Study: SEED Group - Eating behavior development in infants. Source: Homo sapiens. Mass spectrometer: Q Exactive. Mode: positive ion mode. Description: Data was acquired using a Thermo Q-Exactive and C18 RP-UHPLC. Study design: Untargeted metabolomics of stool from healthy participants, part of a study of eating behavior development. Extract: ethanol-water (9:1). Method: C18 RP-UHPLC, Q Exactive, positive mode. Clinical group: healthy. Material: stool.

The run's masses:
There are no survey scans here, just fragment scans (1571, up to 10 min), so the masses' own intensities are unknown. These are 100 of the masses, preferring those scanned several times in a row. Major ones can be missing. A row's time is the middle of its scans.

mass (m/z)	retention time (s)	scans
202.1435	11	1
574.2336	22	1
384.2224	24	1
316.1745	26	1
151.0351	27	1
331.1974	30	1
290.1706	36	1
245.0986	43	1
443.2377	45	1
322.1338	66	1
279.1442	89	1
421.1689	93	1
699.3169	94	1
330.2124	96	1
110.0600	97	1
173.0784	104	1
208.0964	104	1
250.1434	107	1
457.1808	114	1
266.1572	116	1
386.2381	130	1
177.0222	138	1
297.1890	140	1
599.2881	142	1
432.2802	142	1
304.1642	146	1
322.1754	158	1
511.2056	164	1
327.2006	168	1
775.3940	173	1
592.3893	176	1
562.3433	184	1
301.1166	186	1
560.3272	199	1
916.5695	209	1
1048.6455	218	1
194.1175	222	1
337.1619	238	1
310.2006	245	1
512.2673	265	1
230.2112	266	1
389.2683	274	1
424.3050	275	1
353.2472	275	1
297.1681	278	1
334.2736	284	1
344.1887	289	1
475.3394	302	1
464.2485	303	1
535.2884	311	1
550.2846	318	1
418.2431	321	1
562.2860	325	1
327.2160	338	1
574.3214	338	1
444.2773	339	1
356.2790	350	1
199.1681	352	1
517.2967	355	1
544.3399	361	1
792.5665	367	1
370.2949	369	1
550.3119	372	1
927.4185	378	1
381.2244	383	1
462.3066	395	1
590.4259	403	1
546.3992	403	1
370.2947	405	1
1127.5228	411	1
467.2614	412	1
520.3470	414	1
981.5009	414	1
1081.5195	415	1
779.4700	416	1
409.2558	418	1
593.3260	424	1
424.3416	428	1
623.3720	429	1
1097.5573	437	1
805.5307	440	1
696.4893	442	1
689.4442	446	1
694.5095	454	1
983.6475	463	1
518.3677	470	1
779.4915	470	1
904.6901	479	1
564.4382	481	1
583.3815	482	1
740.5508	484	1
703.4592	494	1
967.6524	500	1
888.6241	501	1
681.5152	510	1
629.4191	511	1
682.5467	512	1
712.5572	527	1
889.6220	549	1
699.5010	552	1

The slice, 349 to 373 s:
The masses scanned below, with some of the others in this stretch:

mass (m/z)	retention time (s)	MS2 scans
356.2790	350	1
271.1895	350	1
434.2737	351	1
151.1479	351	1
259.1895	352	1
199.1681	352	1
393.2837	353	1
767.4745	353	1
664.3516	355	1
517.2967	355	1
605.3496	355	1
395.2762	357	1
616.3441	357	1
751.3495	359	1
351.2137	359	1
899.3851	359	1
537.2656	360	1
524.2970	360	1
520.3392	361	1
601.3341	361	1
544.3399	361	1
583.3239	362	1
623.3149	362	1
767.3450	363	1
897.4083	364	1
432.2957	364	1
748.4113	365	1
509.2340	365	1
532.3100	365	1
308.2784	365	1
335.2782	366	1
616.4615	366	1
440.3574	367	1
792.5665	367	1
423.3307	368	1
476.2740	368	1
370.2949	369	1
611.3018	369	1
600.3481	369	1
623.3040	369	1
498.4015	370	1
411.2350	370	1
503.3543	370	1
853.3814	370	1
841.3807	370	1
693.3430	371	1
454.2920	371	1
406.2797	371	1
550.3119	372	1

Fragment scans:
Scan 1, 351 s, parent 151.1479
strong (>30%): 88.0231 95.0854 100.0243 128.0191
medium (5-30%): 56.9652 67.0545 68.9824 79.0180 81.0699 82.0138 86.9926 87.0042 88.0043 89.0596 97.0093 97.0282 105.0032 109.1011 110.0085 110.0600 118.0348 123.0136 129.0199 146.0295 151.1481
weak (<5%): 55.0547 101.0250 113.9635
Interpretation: The ion is C11H19+. Much of the strong signal is not assigned to this ion.

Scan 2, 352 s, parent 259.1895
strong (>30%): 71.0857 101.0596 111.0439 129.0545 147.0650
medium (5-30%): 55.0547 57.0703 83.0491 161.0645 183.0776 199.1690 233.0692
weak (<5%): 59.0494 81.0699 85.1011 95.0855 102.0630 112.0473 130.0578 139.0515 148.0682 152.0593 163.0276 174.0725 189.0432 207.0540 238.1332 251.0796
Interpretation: Likely Mono(2-ethylhexyl) adipate, CCCCC(CC)COC(=O)CCCCC(=O)O or a close isomer (C14H26O4, [M+H]+). Confidence 0.82. Likely class: Fatty Acyls.
Candidates for C14H26O4 [M+H]+, with the chance of each: 0.40 Mono(2-ethylhexyl) adipate, CCCCC(CC)COC(=O)CCCCC(=O)O; 0.04 Diisobutyl adipate, CC(C)COC(=O)CCCCC(=O)OCC(C)C; 0.56 something else
Fragment ions: 55.0547 C4H7+; 57.0703 C4H9+; 71.0857 C5H11+; 83.0491 C5H7O+; 101.0596 C5H9O2+; 111.0439 C6H7O2+; 129.0545 C6H9O3+; 147.0650 C6H11O4+; 199.1690 C12H23O2+

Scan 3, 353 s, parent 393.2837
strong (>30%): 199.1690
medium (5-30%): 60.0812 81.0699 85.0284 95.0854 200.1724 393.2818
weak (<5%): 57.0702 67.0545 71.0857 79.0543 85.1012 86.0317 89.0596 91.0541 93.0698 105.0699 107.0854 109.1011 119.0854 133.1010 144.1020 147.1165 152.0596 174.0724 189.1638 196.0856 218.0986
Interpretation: [M+H]+ of C20H40O7; best candidate, uncertain: CCCCCCCCCC(=O)OCCOCCOCCOCCOCCO. Confidence 0.64.
Candidates for C20H40O7 [M+H]+, with the chance of each: 0.64 CCCCCCCCCC(=O)OCCOCCOCCOCCOCCO; 0.36 something else
Fragment ions: 81.0699 C6H9+; 85.0284 C4H5O2+; 95.0854 C7H11+; 199.1690 C12H23O2+; 393.2818 precursor

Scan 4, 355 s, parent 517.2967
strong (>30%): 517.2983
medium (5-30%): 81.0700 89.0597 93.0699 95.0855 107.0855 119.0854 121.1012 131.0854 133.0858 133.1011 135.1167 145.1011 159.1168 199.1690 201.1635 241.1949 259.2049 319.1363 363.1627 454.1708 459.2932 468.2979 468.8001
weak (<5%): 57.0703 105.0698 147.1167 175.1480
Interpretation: The ion is C24H46NaO10+. Confidence 0.93. Likely class: Carboxylic acids and derivatives. This scan alone may not settle the call.
Fragment ions: 57.0703 C4H9+; 81.0700 C6H9+; 89.0597 C4H9O2+; 93.0699 C7H9+; 95.0855 C7H11+; 105.0698 C8H9+; 107.0855 C8H11+; 119.0854 C9H11+; 121.1012 C9H13+; 131.0854 C10H11+; 135.1167 C10H15+; 145.1011 C11H13+; 147.1167 C11H15+; 159.1168 C12H15+; 175.1480 C13H19+; 199.1690 C12H23O2+; 201.1635 C15H21+; 241.1949 C18H25+; 259.2049 C18H27O+; 319.1363 C12H24NaO8+; 363.1627 C14H28NaO9+; 517.2983 precursor

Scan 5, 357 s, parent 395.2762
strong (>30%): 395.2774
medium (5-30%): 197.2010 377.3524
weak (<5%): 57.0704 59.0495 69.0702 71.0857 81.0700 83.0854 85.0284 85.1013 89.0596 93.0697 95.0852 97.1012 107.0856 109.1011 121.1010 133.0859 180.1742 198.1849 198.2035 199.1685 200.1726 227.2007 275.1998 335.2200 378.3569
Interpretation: Ion formula probably C21H40NaO5+. This ion alone may not settle the call.

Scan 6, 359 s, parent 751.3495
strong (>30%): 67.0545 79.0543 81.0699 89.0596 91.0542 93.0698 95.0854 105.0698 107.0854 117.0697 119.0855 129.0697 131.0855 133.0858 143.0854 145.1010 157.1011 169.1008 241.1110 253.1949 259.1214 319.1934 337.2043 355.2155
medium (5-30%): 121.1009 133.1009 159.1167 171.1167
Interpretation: Candidate ion formulas, none certain: C42H55O10S+, score 0.53. Top candidate: [M+H]+ of C42H54O10S. Assuming C42H55O10S+: peaks explained: 355.2155 C16H35O6S+, 337.2043 C16H33O5S+, 319.1934 C16H31O4S+, 253.1949 C19H25+, 241.1110 C9H21O5S+, 171.1167 C13H15+, 169.1008 C13H13+, 159.1167 C12H15+, 157.1011 C12H13+, 145.1010 C11H13+, 143.0854 C11H11+, 131.0855 C10H11+, 129.0697 C10H9+, 121.1009 C9H13+, 119.0855 C9H11+, 117.0697 C9H9+, 107.0854 C8H11+, 105.0698 C8H9+, 95.0854 C7H11+, 93.0698 C7H9+, 91.0542 C7H7+, 81.0699 C6H9+, 79.0543 C6H7+, 67.0545 C5H7+.

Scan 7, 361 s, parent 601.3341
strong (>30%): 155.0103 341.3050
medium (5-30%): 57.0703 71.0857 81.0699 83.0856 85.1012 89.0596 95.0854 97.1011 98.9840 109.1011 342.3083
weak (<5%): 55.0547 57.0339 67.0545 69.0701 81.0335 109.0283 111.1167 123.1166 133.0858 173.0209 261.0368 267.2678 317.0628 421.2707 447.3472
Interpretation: Tentatively the lipid LPI 18:0 (C27H53O12P, [M+H]+). Confidence 0.65.
Fragment ions: 57.0703 C4H9+; 67.0545 C5H7+; 69.0701 C5H9+; 71.0857 C5H11+; 81.0699 C6H9+; 83.0856 C6H11+; 85.1012 C6H13+; 89.0596 C4H9O2+; 95.0854 C7H11+; 97.1011 C7H13+; 98.9840 H4O4P+; 109.1011 C8H13+; 155.0103 C3H8O5P+; 341.3050 C21H41O3+

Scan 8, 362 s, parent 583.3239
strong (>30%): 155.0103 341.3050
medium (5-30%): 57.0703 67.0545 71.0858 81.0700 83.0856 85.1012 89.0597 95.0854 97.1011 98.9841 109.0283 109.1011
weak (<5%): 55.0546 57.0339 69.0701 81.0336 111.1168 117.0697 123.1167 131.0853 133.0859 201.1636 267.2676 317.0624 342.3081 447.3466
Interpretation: Elutes with scan 7, and the two masses fit one molecule, C27H53O12P, as [M+H]+ there and [M+H-H2O]+ here. Likely the lipid LPI 18:0 (C27H53O12P, [M+H-H2O]+). Confidence 0.83.
Fragment ions: 57.0703 C4H9+; 67.0545 C5H7+; 69.0701 C5H9+; 71.0858 C5H11+; 81.0336 C5H5O+; 81.0700 C6H9+; 83.0856 C6H11+; 85.1012 C6H13+; 89.0597 C4H9O2+; 95.0854 C7H11+; 97.1011 C7H13+; 98.9841 H4O4P+; 109.0283 C6H5O2+; 109.1011 C8H13+; 111.1168 C8H15+; 123.1167 C9H15+; 155.0103 C3H8O5P+; 317.0624 C9H18O10P+; 341.3050 C21H41O3+

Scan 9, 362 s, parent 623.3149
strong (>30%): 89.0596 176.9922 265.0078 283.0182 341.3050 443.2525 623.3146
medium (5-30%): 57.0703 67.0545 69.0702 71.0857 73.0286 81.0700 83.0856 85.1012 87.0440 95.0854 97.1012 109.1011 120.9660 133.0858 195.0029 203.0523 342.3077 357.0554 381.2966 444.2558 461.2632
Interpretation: Appears at about the same time as scan 7, and the two masses fit one molecule, C27H53O12P, as [M+H]+ there and [M+Na]+ here. Likely the lipid LPI 18:0 (C27H53O12P, [M+Na]+). Confidence 0.75.
Fragment ions: 57.0703 C4H9+; 67.0545 C5H7+; 69.0702 C5H9+; 71.0857 C5H11+; 73.0286 C3H5O2+; 81.0700 C6H9+; 83.0856 C6H11+; 85.1012 C6H13+; 87.0440 C4H7O2+; 89.0596 C4H9O2+; 95.0854 C7H11+; 97.1012 C7H13+; 109.1011 C8H13+; 176.9922 C3H7NaO5P+; 195.0029 C3H9NaO6P+; 203.0523 C6H12NaO6+; 265.0078 C6H11NaO8P+; 283.0182 C6H13NaO9P+; 341.3050 C21H41O3+; 357.0554 C9H19NaO11P+; 381.2966 C21H42NaO4+; 443.2525 C21H41NaO6P+; 461.2632 C21H43NaO7P+; 623.3146 precursor

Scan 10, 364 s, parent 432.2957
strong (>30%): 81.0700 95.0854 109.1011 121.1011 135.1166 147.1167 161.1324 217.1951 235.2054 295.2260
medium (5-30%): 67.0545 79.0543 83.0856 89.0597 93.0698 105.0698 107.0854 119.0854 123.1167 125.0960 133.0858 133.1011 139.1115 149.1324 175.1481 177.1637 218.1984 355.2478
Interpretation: C22H42NO7+; most likely C22H38O7 as [M+NH4]+. No structure assigned. Confidence 0.81.
Fragment ions: 67.0545 C5H7+; 79.0543 C6H7+; 81.0700 C6H9+; 83.0856 C6H11+; 89.0597 C4H9O2+; 93.0698 C7H9+; 95.0854 C7H11+; 105.0698 C8H9+; 107.0854 C8H11+; 109.1011 C8H13+; 119.0854 C9H11+; 121.1011 C9H13+; 123.1167 C9H15+; 125.0960 C8H13O+; 135.1166 C10H15+; 139.1115 C9H15O+; 147.1167 C11H15+; 149.1324 C11H17+; 161.1324 C12H17+; 175.1481 C13H19+; 177.1637 C13H21+; 217.1951 C16H25+; 235.2054 C16H27O+; 295.2260 C18H31O3+; 355.2478 C20H35O5+

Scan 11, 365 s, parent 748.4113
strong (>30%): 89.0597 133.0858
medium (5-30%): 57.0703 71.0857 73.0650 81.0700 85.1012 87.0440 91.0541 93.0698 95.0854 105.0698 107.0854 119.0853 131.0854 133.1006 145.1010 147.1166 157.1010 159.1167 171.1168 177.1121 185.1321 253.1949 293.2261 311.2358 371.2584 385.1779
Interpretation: Ion formula probably C31H67NNaO15S+. This ion alone may not settle the call. Confidence 0.62.
Fragment ions: 57.0703 C4H9+; 71.0857 C5H11+; 73.0650 C4H9O+; 81.0700 C6H9+; 85.1012 C6H13+; 87.0440 C4H7O2+; 89.0597 C4H9O2+; 91.0541 C7H7+; 93.0698 C7H9+; 95.0854 C7H11+; 105.0698 C8H9+; 107.0854 C8H11+; 119.0853 C9H11+; 131.0854 C10H11+; 145.1010 C11H13+; 147.1166 C11H15+; 157.1010 C12H13+; 159.1167 C12H15+; 171.1168 C13H15+; 177.1121 C8H17O4+; 185.1321 C14H17+; 311.2358 C22H31O+

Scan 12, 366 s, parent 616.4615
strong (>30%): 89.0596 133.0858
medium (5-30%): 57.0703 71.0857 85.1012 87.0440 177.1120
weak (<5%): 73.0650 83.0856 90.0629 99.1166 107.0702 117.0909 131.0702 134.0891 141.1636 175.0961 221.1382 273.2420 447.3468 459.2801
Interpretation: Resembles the [M+NH4]+ spectrum of Polidocanol (CCCCCCCCCCCCOCCOCCOCCOCCOCCOCCOCCOCCOCCO, m/z 600.4681); the precursor differs by +O. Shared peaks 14, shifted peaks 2. Ion C30H66NO11+, neutral C30H62O11. Reads as an extra oxygen (hydroxylated or oxidized form). The scaffold is a hypothesis.
Fragment ions: 57.0703 C4H9+; 71.0857 C5H11+; 73.0650 C4H9O+; 83.0856 C6H11+; 85.1012 C6H13+; 87.0440 C4H7O2+; 89.0596 C4H9O2+; 99.1166 C7H15+; 107.0702 C4H11O3+; 117.0909 C6H13O2+; 131.0702 C6H11O3+; 175.0961 C8H15O4+; 177.1120 C8H17O4+; 221.1382 C10H21O5+; 273.2420 C16H33O3+

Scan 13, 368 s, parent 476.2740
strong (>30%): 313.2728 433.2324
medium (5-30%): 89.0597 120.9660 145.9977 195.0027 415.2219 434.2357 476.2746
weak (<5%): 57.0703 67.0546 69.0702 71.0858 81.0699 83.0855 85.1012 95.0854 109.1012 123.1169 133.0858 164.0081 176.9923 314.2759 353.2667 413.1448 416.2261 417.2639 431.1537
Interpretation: Lipid LPE 16:0 (C21H44NO7P, [M+Na]+), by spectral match.
Fragment ions: 57.0703 C4H9+; 67.0546 C5H7+; 69.0702 C5H9+; 71.0858 C5H11+; 81.0699 C6H9+; 83.0855 C6H11+; 85.1012 C6H13+; 95.0854 C7H11+; 109.1012 C8H13+; 123.1169 C9H15+; 145.9977 C2H6NNaO3P+; 164.0081 C2H8NNaO4P+; 176.9923 C3H7NaO5P+; 195.0027 C3H9NaO6P+; 313.2728 C19H37O3+; 353.2667 C19H38NaO4+; 415.2219 C19H37NaO6P+; 433.2324 C19H39NaO7P+; 476.2746 precursor

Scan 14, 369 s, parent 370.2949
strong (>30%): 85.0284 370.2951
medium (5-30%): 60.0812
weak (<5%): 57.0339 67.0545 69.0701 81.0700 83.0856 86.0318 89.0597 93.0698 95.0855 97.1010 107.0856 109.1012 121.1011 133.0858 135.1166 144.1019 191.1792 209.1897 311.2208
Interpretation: [M+H]+ of CAR 14:1, C21H39NO4 (rule-based lipid annotation).
Fragment ions: 60.0812 C3H10N+; 85.0284 C4H5O2+; 311.2208 C18H31O4+; 370.2951 precursor

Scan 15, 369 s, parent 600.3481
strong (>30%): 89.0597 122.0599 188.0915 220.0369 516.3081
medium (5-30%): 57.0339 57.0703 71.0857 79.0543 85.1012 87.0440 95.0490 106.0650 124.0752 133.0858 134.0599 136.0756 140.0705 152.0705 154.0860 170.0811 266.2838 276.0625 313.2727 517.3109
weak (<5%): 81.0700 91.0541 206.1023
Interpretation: Fragments with one fitting formula: 170.0811 C8H12NO3+, 154.0860 C8H12NO2+, 152.0705 C8H10NO2+, 140.0705 C7H10NO2+, 136.0756 C8H10NO+, 122.0599 C7H8NO+, 106.0650 C7H8N+, 95.0490 C6H7O+, 89.0597 C4H9O2+, 87.0440 C4H7O2+, 85.1012 C6H13+, 79.0543 C6H7+, 71.0857 C5H11+, 57.0703 C4H9+, 57.0339 C3H5O+. Candidate ion formulas, none certain: C29H50N3O10+, score 0.36.

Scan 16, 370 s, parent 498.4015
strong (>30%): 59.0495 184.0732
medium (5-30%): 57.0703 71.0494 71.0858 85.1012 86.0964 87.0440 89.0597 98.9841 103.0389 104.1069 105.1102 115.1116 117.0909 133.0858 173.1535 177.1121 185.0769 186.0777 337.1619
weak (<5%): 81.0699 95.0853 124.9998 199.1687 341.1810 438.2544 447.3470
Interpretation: Fragments with one fitting formula: 173.1535 C10H21O2+, 117.0909 C6H13O2+, 115.1116 C7H15O+, 104.1069 C5H14NO+, 103.0389 C4H7O3+, 89.0597 C4H9O2+, 87.0440 C4H7O2+, 86.0964 C5H12N+, 85.1012 C6H13+, 71.0858 C5H11+, 71.0494 C4H7O+, 59.0495 C3H7O+, 57.0703 C4H9+.

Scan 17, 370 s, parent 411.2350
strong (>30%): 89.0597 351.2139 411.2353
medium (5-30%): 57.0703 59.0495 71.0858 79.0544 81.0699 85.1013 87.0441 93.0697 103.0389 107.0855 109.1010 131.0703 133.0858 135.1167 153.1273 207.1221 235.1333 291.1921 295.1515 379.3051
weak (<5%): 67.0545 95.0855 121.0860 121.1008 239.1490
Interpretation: C20H36NaO7+; most likely C20H36O7 as [M+Na]+. No structure assigned. Confidence 0.94.
Fragment ions: 57.0703 C4H9+; 59.0495 C3H7O+; 67.0545 C5H7+; 71.0858 C5H11+; 79.0544 C6H7+; 81.0699 C6H9+; 85.1013 C6H13+; 87.0441 C4H7O2+; 89.0597 C4H9O2+; 93.0697 C7H9+; 95.0855 C7H11+; 103.0389 C4H7O3+; 107.0855 C8H11+; 109.1010 C8H13+; 121.0860 C5H13O3+; 121.1008 C9H13+; 131.0703 C6H11O3+; 135.1167 C10H15+; 153.1273 C10H17O+; 207.1221 C9H19O5+; 239.1490 C10H23O6+; 291.1921 C16H28NaO3+; 295.1515 C14H24NaO5+; 351.2139 C18H32NaO5+; 411.2353 precursor

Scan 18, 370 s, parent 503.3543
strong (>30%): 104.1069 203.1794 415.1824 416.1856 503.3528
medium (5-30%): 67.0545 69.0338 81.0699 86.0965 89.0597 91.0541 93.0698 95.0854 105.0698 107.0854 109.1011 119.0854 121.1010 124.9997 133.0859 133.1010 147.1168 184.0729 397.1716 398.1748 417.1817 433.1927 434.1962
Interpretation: Fragments with one fitting formula: 147.1168 C11H15+, 121.1010 C9H13+, 119.0854 C9H11+, 109.1011 C8H13+, 107.0854 C8H11+, 105.0698 C8H9+, 104.1069 C5H14NO+, 95.0854 C7H11+, 93.0698 C7H9+, 91.0541 C7H7+, 89.0597 C4H9O2+, 86.0965 C5H12N+, 81.0699 C6H9+, 69.0338 C4H5O+, 67.0545 C5H7+.

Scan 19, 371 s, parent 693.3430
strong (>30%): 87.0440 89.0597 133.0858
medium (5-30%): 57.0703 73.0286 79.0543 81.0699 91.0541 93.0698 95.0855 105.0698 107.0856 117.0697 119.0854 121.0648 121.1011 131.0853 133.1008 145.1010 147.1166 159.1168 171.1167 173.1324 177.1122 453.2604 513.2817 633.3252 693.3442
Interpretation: Mass differences fit C6H12O6 to 513.2817. Fragments with one fitting formula: 173.1324 C13H17+, 171.1167 C13H15+, 159.1168 C12H15+, 147.1166 C11H15+, 145.1010 C11H13+, 131.0853 C10H11+, 121.1011 C9H13+, 121.0648 C8H9O+, 119.0854 C9H11+, 117.0697 C9H9+, 107.0856 C8H11+, 105.0698 C8H9+, 95.0855 C7H11+, 93.0698 C7H9+, 91.0541 C7H7+, 89.0597 C4H9O2+, 87.0440 C4H7O2+, 81.0699 C6H9+, 79.0543 C6H7+, 73.0286 C3H5O2+, 57.0703 C4H9+. Candidate ion formulas, none certain: C31H53N2O15+, score 0.27.

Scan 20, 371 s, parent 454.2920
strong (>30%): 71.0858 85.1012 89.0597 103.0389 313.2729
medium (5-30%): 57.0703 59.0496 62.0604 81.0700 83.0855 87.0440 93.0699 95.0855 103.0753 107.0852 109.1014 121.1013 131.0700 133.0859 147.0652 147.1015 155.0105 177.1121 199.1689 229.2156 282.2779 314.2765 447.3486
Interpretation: Elutes with scan 13, and together they fit one molecule, C21H44NO7P, as [M+Na]+ there and [M+H]+ here. lysophosphatidylethanolamine; LPE 16:0; C21H44NO7P; [M+H]+.
Fragment ions: 57.0703 C4H9+; 59.0496 C3H7O+; 62.0604 C2H8NO+; 71.0858 C5H11+; 81.0700 C6H9+; 83.0855 C6H11+; 85.1012 C6H13+; 87.0440 C4H7O2+; 89.0597 C4H9O2+; 93.0699 C7H9+; 95.0855 C7H11+; 103.0389 C4H7O3+; 103.0753 C5H11O2+; 107.0852 C8H11+; 109.1014 C8H13+; 121.1013 C9H13+; 131.0700 C6H11O3+; 147.0652 C6H11O4+; 147.1015 C7H15O3+; 155.0105 C3H8O5P+; 177.1121 C8H17O4+; 199.1689 C12H23O2+; 229.2156 C14H29O2+; 282.2779 C18H36NO+; 313.2729 C19H37O3+

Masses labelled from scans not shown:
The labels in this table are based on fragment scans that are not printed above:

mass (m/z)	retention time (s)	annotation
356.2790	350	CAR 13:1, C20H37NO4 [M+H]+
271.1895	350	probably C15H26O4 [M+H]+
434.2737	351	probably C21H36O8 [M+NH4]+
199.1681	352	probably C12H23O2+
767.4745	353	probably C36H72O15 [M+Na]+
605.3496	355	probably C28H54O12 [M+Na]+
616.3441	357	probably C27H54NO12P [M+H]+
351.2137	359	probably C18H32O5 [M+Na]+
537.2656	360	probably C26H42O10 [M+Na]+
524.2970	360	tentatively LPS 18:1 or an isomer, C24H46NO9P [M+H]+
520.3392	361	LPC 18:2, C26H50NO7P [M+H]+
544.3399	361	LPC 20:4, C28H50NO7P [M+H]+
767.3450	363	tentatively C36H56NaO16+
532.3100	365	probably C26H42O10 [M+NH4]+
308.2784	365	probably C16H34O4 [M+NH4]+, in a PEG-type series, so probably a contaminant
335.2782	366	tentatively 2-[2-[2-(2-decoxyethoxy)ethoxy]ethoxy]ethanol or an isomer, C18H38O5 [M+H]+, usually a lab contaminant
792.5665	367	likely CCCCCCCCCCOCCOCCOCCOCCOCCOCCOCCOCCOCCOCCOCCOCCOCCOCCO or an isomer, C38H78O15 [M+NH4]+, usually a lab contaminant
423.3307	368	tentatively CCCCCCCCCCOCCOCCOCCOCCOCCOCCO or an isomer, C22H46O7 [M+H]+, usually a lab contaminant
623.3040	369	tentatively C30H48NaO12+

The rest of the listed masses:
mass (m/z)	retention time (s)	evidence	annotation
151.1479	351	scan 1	probably C11H19+ (the spectrum may be mixed)
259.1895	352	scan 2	likely Mono(2-ethylhexyl) adipate or an isomer, C14H26O4 [M+H]+, usually a lab contaminant
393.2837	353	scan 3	tentatively CCCCCCCCCC(=O)OCCOCCOCCOCCOCCO, C20H40O7 [M+H]+, usually a lab contaminant
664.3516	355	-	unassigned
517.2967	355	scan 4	probably C24H46NaO10+
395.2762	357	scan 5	tentatively C21H40NaO5+
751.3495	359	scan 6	unassigned
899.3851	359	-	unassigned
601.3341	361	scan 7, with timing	probably [M+H]+ of the molecule that gives 623.3149 (likely LPI 18:0)
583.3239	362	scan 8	likely LPI 18:0, C27H53O12P [M+H-H2O]+
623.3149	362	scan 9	likely LPI 18:0, C27H53O12P [M+Na]+
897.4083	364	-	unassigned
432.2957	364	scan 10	probably C22H38O7 [M+NH4]+
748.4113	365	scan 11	tentatively C31H67NNaO15S+
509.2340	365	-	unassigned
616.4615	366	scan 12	probably C30H62O11 [M+NH4]+, in a PEG-type series, so probably a contaminant
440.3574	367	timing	probably [M+NH4]+ of the molecule that gives 423.3307 (tentatively CCCCCCCCCCOCCOCCOCCOCCOCCOCCO or an isomer), usually a lab contaminant
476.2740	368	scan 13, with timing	probably [M+Na]+ of the molecule that gives 454.2920 (LPE 16:0)
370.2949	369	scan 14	CAR 14:1, C21H39NO4 [M+H]+
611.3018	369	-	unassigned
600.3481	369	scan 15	unassigned
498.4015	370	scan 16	unassigned
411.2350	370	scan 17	probably C20H36O7 [M+Na]+
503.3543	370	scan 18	unassigned
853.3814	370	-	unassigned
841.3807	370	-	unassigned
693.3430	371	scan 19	unassigned
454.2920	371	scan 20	LPE 16:0, C21H44NO7P [M+H]+
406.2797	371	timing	probably [M+NH4]+ of the molecule that gives 411.2350 (C20H36O7)
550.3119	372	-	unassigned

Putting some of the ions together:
- At 362 s, 2 masses probably come from one molecule, likely LPI 18:0 (C27H53O12P): 623.3149 [M+Na]+ and 601.3341 [M+H]+.
- At 368 s, 2 masses probably come from one molecule, tentatively CCCCCCCCCCOCCOCCOCCOCCOCCOCCO or an isomer (C22H46O7), usually a lab contaminant: 423.3307 [M+H]+ and 440.3574 [M+NH4]+.
- At 370 s, 2 masses probably come from one molecule, C20H36O7: 411.2350 [M+Na]+ and 406.2797 [M+NH4]+.
- At 371 s, 2 masses probably come from one molecule, LPE 16:0 (C21H44NO7P): 454.2920 [M+H]+ and 476.2740 [M+Na]+.